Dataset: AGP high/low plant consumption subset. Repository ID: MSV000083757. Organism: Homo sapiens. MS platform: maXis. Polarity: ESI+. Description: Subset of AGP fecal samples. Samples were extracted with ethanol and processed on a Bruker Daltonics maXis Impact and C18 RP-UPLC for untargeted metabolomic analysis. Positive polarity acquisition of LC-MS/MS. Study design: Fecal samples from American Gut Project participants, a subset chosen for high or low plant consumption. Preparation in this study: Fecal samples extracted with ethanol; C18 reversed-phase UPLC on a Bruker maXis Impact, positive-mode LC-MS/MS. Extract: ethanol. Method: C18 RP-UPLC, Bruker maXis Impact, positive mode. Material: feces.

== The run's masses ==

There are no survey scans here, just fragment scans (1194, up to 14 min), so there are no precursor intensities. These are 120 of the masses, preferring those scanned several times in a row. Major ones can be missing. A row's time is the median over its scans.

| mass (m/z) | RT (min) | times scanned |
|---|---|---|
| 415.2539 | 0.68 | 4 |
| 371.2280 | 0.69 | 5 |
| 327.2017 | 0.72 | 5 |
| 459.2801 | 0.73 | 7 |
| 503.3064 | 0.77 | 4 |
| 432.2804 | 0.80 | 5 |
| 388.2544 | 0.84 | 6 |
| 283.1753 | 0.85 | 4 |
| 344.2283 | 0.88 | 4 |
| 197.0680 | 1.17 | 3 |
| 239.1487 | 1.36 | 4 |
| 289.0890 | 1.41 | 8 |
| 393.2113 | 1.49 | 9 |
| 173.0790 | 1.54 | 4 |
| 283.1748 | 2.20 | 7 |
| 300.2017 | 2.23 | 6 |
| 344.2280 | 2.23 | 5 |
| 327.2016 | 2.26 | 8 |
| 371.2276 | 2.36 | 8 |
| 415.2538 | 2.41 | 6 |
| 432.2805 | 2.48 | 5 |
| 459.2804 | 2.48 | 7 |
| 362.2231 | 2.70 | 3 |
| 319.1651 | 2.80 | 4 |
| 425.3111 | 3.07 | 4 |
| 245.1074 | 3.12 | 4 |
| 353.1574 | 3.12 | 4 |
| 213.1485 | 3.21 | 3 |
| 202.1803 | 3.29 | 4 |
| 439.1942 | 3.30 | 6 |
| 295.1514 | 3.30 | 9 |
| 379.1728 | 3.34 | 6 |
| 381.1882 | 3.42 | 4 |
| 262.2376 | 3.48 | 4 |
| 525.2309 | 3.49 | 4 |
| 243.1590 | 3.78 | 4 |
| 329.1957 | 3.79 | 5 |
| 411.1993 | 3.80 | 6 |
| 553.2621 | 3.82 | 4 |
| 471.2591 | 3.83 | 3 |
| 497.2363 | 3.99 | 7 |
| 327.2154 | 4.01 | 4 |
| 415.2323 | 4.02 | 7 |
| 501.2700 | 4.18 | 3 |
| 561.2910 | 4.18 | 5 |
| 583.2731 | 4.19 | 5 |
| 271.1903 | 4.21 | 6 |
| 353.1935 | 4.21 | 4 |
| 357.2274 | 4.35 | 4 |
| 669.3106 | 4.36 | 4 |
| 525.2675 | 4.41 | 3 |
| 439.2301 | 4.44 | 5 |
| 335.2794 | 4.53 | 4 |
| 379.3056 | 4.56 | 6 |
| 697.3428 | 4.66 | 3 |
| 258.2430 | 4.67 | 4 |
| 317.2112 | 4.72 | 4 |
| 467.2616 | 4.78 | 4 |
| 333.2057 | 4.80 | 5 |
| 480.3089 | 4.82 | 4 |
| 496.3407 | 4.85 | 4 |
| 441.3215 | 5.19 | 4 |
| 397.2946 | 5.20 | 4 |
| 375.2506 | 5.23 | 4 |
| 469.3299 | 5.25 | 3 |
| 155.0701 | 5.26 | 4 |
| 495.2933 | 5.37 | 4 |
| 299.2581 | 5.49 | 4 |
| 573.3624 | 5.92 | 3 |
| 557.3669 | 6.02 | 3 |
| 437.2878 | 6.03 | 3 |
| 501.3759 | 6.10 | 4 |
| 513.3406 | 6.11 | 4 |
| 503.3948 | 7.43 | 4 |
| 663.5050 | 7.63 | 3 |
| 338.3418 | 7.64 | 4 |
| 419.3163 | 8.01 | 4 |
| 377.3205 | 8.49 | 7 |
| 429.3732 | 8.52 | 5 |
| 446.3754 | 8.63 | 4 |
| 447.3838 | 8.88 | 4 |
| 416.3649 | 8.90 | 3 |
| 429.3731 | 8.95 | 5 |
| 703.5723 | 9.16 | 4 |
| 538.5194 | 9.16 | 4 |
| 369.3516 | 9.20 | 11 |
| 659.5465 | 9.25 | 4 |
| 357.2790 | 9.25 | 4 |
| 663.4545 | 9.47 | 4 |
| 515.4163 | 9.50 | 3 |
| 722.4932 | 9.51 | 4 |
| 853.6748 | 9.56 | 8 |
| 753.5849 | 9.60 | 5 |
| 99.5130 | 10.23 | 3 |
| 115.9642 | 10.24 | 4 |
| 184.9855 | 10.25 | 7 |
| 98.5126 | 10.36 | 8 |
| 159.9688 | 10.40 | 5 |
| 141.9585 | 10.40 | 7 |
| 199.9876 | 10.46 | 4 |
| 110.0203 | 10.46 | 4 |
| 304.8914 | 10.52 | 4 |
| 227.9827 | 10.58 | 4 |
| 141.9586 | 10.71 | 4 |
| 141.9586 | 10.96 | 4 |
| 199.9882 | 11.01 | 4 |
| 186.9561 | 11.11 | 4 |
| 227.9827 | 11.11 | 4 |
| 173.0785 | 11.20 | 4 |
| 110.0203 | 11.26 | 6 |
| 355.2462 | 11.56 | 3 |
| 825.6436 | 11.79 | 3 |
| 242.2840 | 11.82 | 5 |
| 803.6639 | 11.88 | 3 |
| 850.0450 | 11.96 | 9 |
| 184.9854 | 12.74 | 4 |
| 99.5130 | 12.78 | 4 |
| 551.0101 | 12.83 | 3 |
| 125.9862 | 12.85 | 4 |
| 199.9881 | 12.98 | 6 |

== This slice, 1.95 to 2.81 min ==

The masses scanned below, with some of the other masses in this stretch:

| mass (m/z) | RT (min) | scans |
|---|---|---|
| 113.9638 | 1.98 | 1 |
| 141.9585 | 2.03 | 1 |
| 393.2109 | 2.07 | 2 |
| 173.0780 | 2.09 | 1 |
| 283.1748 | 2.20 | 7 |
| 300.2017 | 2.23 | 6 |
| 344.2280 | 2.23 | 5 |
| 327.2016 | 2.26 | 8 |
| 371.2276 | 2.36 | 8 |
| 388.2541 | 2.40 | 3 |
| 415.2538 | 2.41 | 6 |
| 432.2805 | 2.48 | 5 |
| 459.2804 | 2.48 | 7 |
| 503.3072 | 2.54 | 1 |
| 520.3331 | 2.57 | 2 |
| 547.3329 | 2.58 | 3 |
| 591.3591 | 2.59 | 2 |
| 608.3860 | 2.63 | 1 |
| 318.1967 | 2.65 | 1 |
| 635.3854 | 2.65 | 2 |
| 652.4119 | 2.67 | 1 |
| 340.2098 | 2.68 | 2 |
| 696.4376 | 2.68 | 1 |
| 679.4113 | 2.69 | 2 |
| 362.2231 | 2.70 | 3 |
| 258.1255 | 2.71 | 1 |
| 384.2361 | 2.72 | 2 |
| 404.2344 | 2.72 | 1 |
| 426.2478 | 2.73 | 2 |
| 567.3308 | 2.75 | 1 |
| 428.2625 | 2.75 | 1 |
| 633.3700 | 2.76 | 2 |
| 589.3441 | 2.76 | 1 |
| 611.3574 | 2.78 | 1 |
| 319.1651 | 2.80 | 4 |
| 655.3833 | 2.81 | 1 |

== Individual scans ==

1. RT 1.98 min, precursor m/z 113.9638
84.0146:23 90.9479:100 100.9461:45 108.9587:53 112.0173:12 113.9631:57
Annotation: Likely inorganic or metal-containing ion. Estimated probability 0.65.

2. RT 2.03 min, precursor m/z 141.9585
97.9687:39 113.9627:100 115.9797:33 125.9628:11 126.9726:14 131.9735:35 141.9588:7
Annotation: Likely inorganic or metal-containing ion. Estimated probability 0.80.

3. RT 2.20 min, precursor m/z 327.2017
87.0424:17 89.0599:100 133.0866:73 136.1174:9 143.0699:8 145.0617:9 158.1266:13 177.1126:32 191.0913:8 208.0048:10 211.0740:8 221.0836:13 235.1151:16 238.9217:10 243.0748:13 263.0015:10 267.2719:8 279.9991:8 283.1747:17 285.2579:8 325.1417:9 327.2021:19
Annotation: heptaethylene glycol, OCCOCCOCCOCCOCCOCCOCCO; C14H30O8, [M+H]+. No standard was run. Estimated probability 1.00.
Peaks: m/z 89.0599 C4H9O2+; m/z 133.0866 C6H13O3+; m/z 143.0699 C7H11O3+; m/z 177.1126 C8H17O4+; m/z 283.1747 C12H27O7+ (loss of C2H4O); m/z 327.2021 precursor
Possible structures for C14H30O8 [M+H]+ (probability): heptaethylene glycol, OCCOCCOCCOCCOCCOCCOCCO: 1.00; other: 0.00

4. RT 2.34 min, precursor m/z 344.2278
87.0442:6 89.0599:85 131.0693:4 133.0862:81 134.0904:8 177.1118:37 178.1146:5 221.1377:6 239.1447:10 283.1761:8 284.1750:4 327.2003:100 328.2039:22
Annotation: Comes out with scan 3, and together they fit one molecule, C14H30O8, as [M+H]+ there and [M+NH4]+ here. Likely heptaethylene glycol, OCCOCCOCCOCCOCCOCCOCCO (C14H30O8, [M+NH4]+). Estimated probability 0.77. Class: Organooxygen compounds.
Peaks: m/z 87.0442 C4H7O2+; m/z 89.0599 C4H9O2+; m/z 133.0862 C6H13O3+; m/z 177.1118 C8H17O4+; m/z 283.1761 C12H27O7+ (loss of C2H7NO); m/z 327.2003 C14H31O8+ (loss of NH3)
Possible structures for C14H30O8 [M+NH4]+ (probability): heptaethylene glycol, OCCOCCOCCOCCOCCOCCOCCO: 0.77; other: 0.23

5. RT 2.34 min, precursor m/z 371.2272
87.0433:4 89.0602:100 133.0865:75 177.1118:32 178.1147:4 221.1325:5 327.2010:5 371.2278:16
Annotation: Tentatively Octaethylene glycol, OCCOCCOCCOCCOCCOCCOCCOCCO (C16H34O9, [M+H]+). Estimated probability 0.51. Class: Organooxygen compounds.
Peaks: m/z 87.0433 C4H7O2+; m/z 89.0602 C4H9O2+; m/z 133.0865 C6H13O3+; m/z 177.1118 C8H17O4+; m/z 327.2010 C14H31O8+ (loss of C2H4O); m/z 371.2278 precursor
Possible structures for C16H34O9 [M+H]+ (probability): Octaethylene glycol, OCCOCCOCCOCCOCCOCCOCCOCCO: 0.51; other: 0.49

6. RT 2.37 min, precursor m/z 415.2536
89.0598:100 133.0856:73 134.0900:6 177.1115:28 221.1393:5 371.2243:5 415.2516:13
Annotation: Putatively Nonaethylene glycol (C18H38O10, [M+H]+): OCCOCCOCCOCCOCCOCCOCCOCCOCCO.
Peaks: m/z 89.0598 C4H9O2+; m/z 133.0856 C6H13O3+; m/z 177.1115 C8H17O4+; m/z 221.1393 C10H21O5+; m/z 415.2516 precursor

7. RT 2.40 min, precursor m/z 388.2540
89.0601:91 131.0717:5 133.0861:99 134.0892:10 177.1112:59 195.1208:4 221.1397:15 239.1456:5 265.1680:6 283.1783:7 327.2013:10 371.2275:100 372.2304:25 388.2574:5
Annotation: Comes out with scan 5, and together they fit one molecule, C16H34O9, as [M+H]+ there and [M+NH4]+ here. Likely Octaethylene glycol, OCCOCCOCCOCCOCCOCCOCCOCCO (C16H34O9, [M+NH4]+). A better scan would help confirm this. Estimated probability 0.78.
Peaks: m/z 89.0601 C4H9O2+; m/z 133.0861 C6H13O3+; m/z 327.2013 C14H31O8+ (loss of C2H7NO); m/z 371.2275 C16H35O9+ (loss of NH3); m/z 388.2574 precursor
Possible structures for C16H34O9 [M+NH4]+ (probability): Octaethylene glycol, OCCOCCOCCOCCOCCOCCOCCOCCO: 0.78; other: 0.22

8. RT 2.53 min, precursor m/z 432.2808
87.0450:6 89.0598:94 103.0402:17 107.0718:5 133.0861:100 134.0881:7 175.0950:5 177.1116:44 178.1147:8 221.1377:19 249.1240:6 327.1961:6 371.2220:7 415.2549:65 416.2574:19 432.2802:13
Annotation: Elutes with scan 6, and together they fit one molecule, C18H38O10, as [M+H]+ there and [M+NH4]+ here. Nonaethylene glycol, OCCOCCOCCOCCOCCOCCOCCOCCOCCO or a close isomer (C18H38O10, [M+NH4]+). Estimated probability 0.90.
Peaks: m/z 87.0450 C4H7O2+; m/z 89.0598 C4H9O2+; m/z 133.0861 C6H13O3+; m/z 177.1116 C8H17O4+; m/z 221.1377 C10H21O5+; m/z 415.2549 C18H39O10+ (loss of NH3); m/z 432.2802 precursor
Possible structures for C18H38O10 [M+NH4]+ (probability): Nonaethylene glycol, OCCOCCOCCOCCOCCOCCOCCOCCOCCO: 0.42; other: 0.58

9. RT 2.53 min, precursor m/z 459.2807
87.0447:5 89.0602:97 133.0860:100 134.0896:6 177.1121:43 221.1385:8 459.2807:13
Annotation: Level 2: decaethylene glycol | C20H42O11 | [M+H]+ | OCCOCCOCCOCCOCCOCCOCCOCCOCCOCCO A positional isomer or stereoisomer could give the same spectrum. (Organooxygen compounds).
Peaks: m/z 87.0447 C4H7O2+; m/z 89.0602 C4H9O2+; m/z 133.0860 C6H13O3+; m/z 177.1121 C8H17O4+; m/z 221.1385 C10H21O5+; m/z 459.2807 precursor

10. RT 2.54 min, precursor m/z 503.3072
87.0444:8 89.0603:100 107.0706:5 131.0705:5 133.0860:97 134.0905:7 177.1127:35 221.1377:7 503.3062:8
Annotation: undecaethylene glycol, C22H46O12, [M+H]+, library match (level 2). SMILES OCCOCCOCCOCCOCCOCCOCCOCCOCCOCCOCCO. Class: Organic oxygen compounds > Organooxygen compounds.
Peaks: m/z 87.0444 C4H7O2+; m/z 89.0603 C4H9O2+; m/z 107.0706 C4H11O3+; m/z 131.0705 C6H11O3+; m/z 133.0860 C6H13O3+; m/z 177.1127 C8H17O4+; m/z 221.1377 C10H21O5+; m/z 503.3062 precursor

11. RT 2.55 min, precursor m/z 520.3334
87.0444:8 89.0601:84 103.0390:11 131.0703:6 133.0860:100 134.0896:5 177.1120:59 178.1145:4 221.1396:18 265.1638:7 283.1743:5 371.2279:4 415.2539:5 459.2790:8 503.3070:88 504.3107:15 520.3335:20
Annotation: Elutes with scan 10, and together they fit one molecule, C22H46O12, as [M+H]+ there and [M+NH4]+ here. [M+NH4]+ of C22H46O12. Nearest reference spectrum undecaethylene glycol, C(COCCOCCOCCOCCOCCO)OCCOCCOCCOCCOCCO; the fit is partial, so an isomer is as likely.
Peaks: m/z 87.0444 C4H7O2+; m/z 89.0601 C4H9O2+; m/z 131.0703 C6H11O3+; m/z 133.0860 C6H13O3+; m/z 177.1120 C8H17O4+; m/z 221.1396 C10H21O5+; m/z 503.3070 C22H47O12+ (loss of NH3); m/z 520.3335 precursor

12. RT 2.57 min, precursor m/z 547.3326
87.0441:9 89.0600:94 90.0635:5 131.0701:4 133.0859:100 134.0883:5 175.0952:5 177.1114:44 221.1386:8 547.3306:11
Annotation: Likely dodecaethylene glycol, OCCOCCOCCOCCOCCOCCOCCOCCOCCOCCOCCOCCO (C24H50O13, [M+H]+). Estimated probability 0.70. Class: Organooxygen compounds.
Peaks: m/z 87.0441 C4H7O2+; m/z 89.0600 C4H9O2+; m/z 131.0701 C6H11O3+; m/z 133.0859 C6H13O3+; m/z 177.1114 C8H17O4+; m/z 221.1386 C10H21O5+; m/z 547.3306 precursor
Possible structures for C24H50O13 [M+H]+ (probability): dodecaethylene glycol, OCCOCCOCCOCCOCCOCCOCCOCCOCCOCCOCCOCCO: 0.70; other: 0.30

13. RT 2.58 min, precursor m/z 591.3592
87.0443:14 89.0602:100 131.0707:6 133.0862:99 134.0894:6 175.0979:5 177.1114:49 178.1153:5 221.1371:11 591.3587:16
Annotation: [M+H]+, C26H54O14, OCCOCCOCCOCCOCCOCCOCCOCCOCCOCCOCCOCCOCCO, HO-PEG13-OH [level 2] Regioisomers cannot be ruled out by MS2.
Peaks: m/z 87.0443 C4H7O2+; m/z 89.0602 C4H9O2+; m/z 131.0707 C6H11O3+; m/z 133.0862 C6H13O3+; m/z 591.3587 precursor

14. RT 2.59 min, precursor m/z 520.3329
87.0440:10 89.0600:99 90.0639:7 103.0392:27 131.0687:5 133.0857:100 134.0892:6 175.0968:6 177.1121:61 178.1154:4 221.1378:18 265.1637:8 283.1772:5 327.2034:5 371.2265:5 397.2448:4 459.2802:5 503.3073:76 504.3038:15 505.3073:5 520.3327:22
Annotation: Appears at about the same time as scan 10, and together they fit one molecule, C22H46O12, as [M+H]+ there and [M+NH4]+ here. [M+NH4]+ of C22H46O12. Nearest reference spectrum undecaethylene glycol, OCCOCCOCCOCCOCCOCCOCCOCCOCCOCCOCCO; the fit is partial, so an isomer is as likely. Belongs to Organooxygen compounds.
Peaks: m/z 87.0440 C4H7O2+; m/z 89.0600 C4H9O2+; m/z 133.0857 C6H13O3+; m/z 175.0968 C8H15O4+; m/z 177.1121 C8H17O4+; m/z 221.1378 C10H21O5+; m/z 503.3073 C22H47O12+ (loss of NH3); m/z 520.3327 precursor

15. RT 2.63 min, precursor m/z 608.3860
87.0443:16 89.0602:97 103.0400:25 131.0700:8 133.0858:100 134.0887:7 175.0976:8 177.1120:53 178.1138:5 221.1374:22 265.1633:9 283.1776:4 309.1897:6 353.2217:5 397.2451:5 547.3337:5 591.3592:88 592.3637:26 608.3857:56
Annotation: Appears at about the same time as scan 13, and together they fit one molecule, C26H54O14, as [M+H]+ there and [M+NH4]+ here. C26H54O14, [M+NH4]+: HO-PEG13-OH or an isomer (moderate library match). OCCOCCOCCOCCOCCOCCOCCOCCOCCOCCOCCOCCOCCO.
Peaks: m/z 87.0443 C4H7O2+; m/z 89.0602 C4H9O2+; m/z 133.0858 C6H13O3+; m/z 177.1120 C8H17O4+; m/z 608.3857 precursor

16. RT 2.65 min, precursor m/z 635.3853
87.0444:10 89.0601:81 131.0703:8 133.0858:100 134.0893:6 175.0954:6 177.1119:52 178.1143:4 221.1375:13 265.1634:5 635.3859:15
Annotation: Likely HO-PEG14-OH, OCCOCCOCCOCCOCCOCCOCCOCCOCCOCCOCCOCCOCCOCCO (C28H58O15, [M+H]+). Estimated probability 0.81. Class: Organooxygen compounds.
Peaks: m/z 87.0444 C4H7O2+; m/z 89.0601 C4H9O2+; m/z 131.0703 C6H11O3+; m/z 133.0858 C6H13O3+; m/z 177.1119 C8H17O4+; m/z 635.3859 precursor
Possible structures for C28H58O15 [M+H]+ (probability): HO-PEG14-OH, OCCOCCOCCOCCOCCOCCOCCOCCOCCOCCOCCOCCOCCOCCO: 0.81; other: 0.19

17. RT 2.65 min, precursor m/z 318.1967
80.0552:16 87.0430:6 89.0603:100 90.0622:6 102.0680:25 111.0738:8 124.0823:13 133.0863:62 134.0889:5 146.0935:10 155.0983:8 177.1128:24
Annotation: Small ions: 89.0603 C4H9O2+.

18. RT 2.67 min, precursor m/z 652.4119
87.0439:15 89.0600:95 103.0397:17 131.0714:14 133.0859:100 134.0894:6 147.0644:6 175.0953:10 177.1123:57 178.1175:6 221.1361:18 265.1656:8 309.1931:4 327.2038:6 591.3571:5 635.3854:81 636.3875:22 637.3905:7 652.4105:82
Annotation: Appears at about the same time as scan 16, and together they fit one molecule, C28H58O15, as [M+H]+ there and [M+NH4]+ here. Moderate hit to HO-PEG14-OH, OCCOCCOCCOCCOCCOCCOCCOCCOCCOCCOCCOCCOCCOCCO; C28H58O15 as [M+NH4]+. The formula is firmer than the structure.
Peaks: m/z 87.0439 C4H7O2+; m/z 89.0600 C4H9O2+; m/z 131.0714 C6H11O3+; m/z 133.0859 C6H13O3+; m/z 177.1123 C8H17O4+; m/z 635.3854 C28H59O15+ (loss of NH3); m/z 652.4105 precursor

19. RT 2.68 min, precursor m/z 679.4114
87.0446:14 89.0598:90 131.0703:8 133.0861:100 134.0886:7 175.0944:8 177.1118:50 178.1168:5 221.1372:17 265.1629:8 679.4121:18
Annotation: Ion formula C30H63O16+; adduct and structure open. Estimated probability 0.98. Class: Organooxygen compounds.
Peaks: m/z 87.0446 C4H7O2+; m/z 89.0598 C4H9O2+; m/z 131.0703 C6H11O3+; m/z 133.0861 C6H13O3+; m/z 177.1118 C8H17O4+; m/z 679.4121 precursor

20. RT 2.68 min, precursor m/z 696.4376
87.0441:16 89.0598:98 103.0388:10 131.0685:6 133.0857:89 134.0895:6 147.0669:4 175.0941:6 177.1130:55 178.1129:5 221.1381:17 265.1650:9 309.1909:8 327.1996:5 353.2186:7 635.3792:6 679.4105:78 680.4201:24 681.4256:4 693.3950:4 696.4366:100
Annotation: Likely HO-PEG15-OH, OCCOCCOCCOCCOCCOCCOCCOCCOCCOCCOCCOCCOCCOCCOCCO (C30H62O16, [M+NH4]+). Estimated probability 0.75. Class: Organooxygen compounds.
Peaks: m/z 87.0441 C4H7O2+; m/z 89.0598 C4H9O2+; m/z 103.0388 C4H7O3+; m/z 133.0857 C6H13O3+; m/z 177.1130 C8H17O4+; m/z 221.1381 C10H21O5+; m/z 265.1650 C12H25O6+; m/z 309.1909 C14H29O7+; m/z 353.2186 C16H33O8+; m/z 679.4105 C30H63O16+ (loss of NH3); m/z 696.4366 precursor
Possible structures for C30H62O16 [M+NH4]+ (probability): HO-PEG15-OH, OCCOCCOCCOCCOCCOCCOCCOCCOCCOCCOCCOCCOCCOCCOCCO: 0.75; other: 0.25

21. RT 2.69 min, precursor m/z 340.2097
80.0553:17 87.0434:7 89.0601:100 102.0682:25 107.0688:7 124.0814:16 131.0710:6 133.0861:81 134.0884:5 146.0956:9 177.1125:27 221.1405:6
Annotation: Small ions: 133.0861 C6H13O3+, 131.0710 C6H11O3+, 89.0601 C4H9O2+.

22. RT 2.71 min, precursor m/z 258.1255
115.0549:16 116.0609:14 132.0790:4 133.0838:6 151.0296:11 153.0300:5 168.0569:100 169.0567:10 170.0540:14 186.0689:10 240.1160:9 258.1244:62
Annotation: Ion C13H21ClNO2+, likely [M+H]+ of C13H20ClNO2; structure open. Estimated probability 0.91. Class: Benzene and substituted derivatives.
Peaks: m/z 115.0549 C9H7+; m/z 168.0569 C9H11ClN+ (loss of C4H10O2); m/z 186.0689 C9H13ClNO+ (loss of C4H8O); m/z 240.1160 C13H19ClNO+ (loss of H2O); m/z 258.1244 precursor
Possible structures for C13H20ClNO2 [M+H]+ (probability): CC(NC(C)(C)CO)C(O)c1cccc(Cl)c1: 0.39; other: 0.61

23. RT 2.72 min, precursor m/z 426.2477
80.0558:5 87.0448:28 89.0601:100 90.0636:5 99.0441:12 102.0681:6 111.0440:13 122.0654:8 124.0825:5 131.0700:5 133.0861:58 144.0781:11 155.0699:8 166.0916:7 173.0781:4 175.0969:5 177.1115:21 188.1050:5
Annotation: Small ions: 133.0861 C6H13O3+, 111.0440 C6H7O2+, 99.0441 C5H7O2+, 89.0601 C4H9O2+, 87.0448 C4H7O2+.

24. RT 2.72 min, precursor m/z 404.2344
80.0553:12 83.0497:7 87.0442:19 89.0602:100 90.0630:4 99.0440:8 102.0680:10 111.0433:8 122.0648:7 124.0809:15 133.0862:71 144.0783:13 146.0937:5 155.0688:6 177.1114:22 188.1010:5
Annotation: Small ions: 133.0862 C6H13O3+, 99.0440 C5H7O2+, 89.0602 C4H9O2+, 87.0442 C4H7O2+, 83.0497 C5H7O+.

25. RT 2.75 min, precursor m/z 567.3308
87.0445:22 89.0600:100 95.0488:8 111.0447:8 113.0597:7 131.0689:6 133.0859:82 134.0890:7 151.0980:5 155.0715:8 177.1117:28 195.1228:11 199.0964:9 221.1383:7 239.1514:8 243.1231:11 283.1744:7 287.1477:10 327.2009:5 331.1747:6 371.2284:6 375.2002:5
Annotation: Small ions: 133.0859 C6H13O3+, 113.0597 C6H9O2+, 111.0447 C6H7O2+, 89.0600 C4H9O2+, 87.0445 C4H7O2+.

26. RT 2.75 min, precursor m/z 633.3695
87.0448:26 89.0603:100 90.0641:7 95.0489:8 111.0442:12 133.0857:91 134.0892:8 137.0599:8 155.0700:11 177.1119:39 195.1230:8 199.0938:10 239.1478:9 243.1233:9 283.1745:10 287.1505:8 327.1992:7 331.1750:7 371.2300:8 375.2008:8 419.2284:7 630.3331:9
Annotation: Small ions: 111.0442 C6H7O2+, 89.0603 C4H9O2+, 87.0448 C4H7O2+.

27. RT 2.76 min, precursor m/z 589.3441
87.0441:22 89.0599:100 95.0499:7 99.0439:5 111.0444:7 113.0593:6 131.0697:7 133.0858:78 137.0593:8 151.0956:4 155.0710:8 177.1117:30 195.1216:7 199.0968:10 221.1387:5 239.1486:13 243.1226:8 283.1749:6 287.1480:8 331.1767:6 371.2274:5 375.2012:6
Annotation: Small ions: 155.0710 C8H11O3+, 111.0444 C6H7O2+, 95.0499 C6H7O+, 89.0599 C4H9O2+, 87.0441 C4H7O2+.

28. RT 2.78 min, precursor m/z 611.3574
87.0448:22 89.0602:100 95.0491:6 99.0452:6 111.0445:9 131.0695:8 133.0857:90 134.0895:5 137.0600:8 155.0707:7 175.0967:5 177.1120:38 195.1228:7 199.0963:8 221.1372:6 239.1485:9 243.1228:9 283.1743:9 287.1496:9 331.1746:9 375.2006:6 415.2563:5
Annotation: Formula candidates: C36H51O8+, score 0.74. Top candidate: [M+H]+ of C36H50O8. Assuming C36H51O8+: fragment formulas: 375.2006 C18H31O8+, 331.1746 C16H27O7+, 287.1496 C14H23O6+, 283.1743 C12H27O7+, 243.1228 C12H19O5+, 239.1485 C10H23O6+, 199.0963 C10H15O4+, 195.1228 C8H19O5+, 175.0967 C8H15O4+, 155.0707 C8H11O3+, 137.0600 C8H9O2+, 131.0695 C6H11O3+, 111.0445 C6H7O2+, 95.0491 C6H7O+, 87.0448 C4H7O2+.

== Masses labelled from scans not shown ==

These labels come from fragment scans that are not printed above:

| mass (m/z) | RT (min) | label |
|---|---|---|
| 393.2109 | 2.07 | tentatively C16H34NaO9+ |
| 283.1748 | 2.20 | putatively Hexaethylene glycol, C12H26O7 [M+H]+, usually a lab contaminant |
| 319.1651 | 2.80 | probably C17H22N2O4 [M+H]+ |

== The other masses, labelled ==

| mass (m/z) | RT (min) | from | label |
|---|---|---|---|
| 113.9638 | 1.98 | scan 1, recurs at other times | probably an inorganic or metal-containing ion (perhaps background, or a peak's tail) |
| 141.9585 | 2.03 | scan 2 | probably an inorganic or metal-containing ion |
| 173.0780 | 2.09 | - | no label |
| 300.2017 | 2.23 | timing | probably [M+NH4]+ of the molecule that gives 283.1748 (putatively Hexaethylene glycol), usually a lab contaminant |
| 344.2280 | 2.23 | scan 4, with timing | probably [M+NH4]+ of the molecule that gives 327.2016 (heptaethylene glycol), usually a lab contaminant |
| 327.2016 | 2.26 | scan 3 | heptaethylene glycol, C14H30O8 [M+H]+, usually a lab contaminant |
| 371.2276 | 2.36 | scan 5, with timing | probably [M+H]+ of the molecule that gives 388.2541 (likely Octaethylene glycol), usually a lab contaminant |
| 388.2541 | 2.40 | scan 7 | likely Octaethylene glycol, C16H34O9 [M+NH4]+, usually a lab contaminant |
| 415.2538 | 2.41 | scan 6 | putatively Nonaethylene glycol, C18H38O10 [M+H]+, usually a lab contaminant |
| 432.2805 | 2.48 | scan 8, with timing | probably [M+NH4]+ of the molecule that gives 415.2538 (putatively Nonaethylene glycol), usually a lab contaminant |
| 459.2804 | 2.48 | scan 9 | putatively decaethylene glycol, C20H42O11 [M+H]+, usually a lab contaminant |
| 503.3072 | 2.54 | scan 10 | putatively undecaethylene glycol, C22H46O12 [M+H]+, usually a lab contaminant |
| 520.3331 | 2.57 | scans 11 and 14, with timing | probably [M+NH4]+ of the molecule that gives 503.3072 (putatively undecaethylene glycol), usually a lab contaminant |
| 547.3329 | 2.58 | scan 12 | likely dodecaethylene glycol, C24H50O13 [M+H]+, usually a lab contaminant |
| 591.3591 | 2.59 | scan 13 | putatively HO-PEG13-OH, C26H54O14 [M+H]+, usually a lab contaminant |
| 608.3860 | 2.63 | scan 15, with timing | probably [M+NH4]+ of the molecule that gives 591.3591 (putatively HO-PEG13-OH), usually a lab contaminant |
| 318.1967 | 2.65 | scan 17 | no label |
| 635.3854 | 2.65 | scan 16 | likely HO-PEG14-OH, C28H58O15 [M+H]+, usually a lab contaminant |
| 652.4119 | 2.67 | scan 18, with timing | probably [M+NH4]+ of the molecule that gives 635.3854 (likely HO-PEG14-OH), usually a lab contaminant |
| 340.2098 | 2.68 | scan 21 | no label |
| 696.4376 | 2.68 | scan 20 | likely HO-PEG15-OH, C30H62O16 [M+NH4]+, usually a lab contaminant |
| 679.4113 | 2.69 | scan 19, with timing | probably [M+H]+ of the molecule that gives 696.4376 (likely HO-PEG15-OH), usually a lab contaminant |
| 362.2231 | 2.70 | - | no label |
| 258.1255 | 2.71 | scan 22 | probably C13H20ClNO2 [M+H]+ |
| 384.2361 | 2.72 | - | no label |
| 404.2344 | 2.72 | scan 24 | no label |
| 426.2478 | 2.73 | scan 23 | no label |
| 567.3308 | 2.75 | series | likely a PEG-type polymer or detergent, in a series 44.026 Da apart in neutral mass |
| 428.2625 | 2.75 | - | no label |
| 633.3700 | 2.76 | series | likely a PEG-type polymer or detergent, in a series 44.026 Da apart in neutral mass |
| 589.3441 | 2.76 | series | likely a PEG-type polymer or detergent, in a series 44.026 Da apart in neutral mass |
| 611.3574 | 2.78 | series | likely a PEG-type polymer or detergent, in a series 44.026 Da apart in neutral mass |
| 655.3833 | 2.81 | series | likely a PEG-type polymer or detergent, in a series 44.026 Da apart in neutral mass |

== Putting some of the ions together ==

- At 2.20 min, 2 masses probably come from one molecule, putatively Hexaethylene glycol (C12H26O7), usually a lab contaminant: 283.1748 [M+H]+ and 300.2017 [M+NH4]+.
- At 2.26 min, 2 masses probably come from one molecule, heptaethylene glycol (C14H30O8), usually a lab contaminant: 327.2016 [M+H]+ and 344.2280 [M+NH4]+.
- At 2.40 min, 2 masses probably come from one molecule, likely Octaethylene glycol (C16H34O9), usually a lab contaminant: 388.2541 [M+NH4]+ and 371.2276 [M+H]+.
- At 2.41 min, 2 masses probably come from one molecule, putatively Nonaethylene glycol (C18H38O10), usually a lab contaminant: 415.2538 [M+H]+ and 432.2805 [M+NH4]+.
- At 2.54 min, 2 masses probably come from one molecule, putatively undecaethylene glycol (C22H46O12), usually a lab contaminant: 503.3072 [M+H]+ and 520.3331 [M+NH4]+.
- At 2.59 min, 2 masses probably come from one molecule, putatively HO-PEG13-OH (C26H54O14), usually a lab contaminant: 591.3591 [M+H]+ and 608.3860 [M+NH4]+.
- At 2.65 min, 2 masses probably come from one molecule, likely HO-PEG14-OH (C28H58O15), usually a lab contaminant: 635.3854 [M+H]+ and 652.4119 [M+NH4]+.
- At 2.68 min, 2 masses probably come from one molecule, likely HO-PEG15-OH (C30H62O16), usually a lab contaminant: 696.4376 [M+NH4]+ and 679.4113 [M+H]+.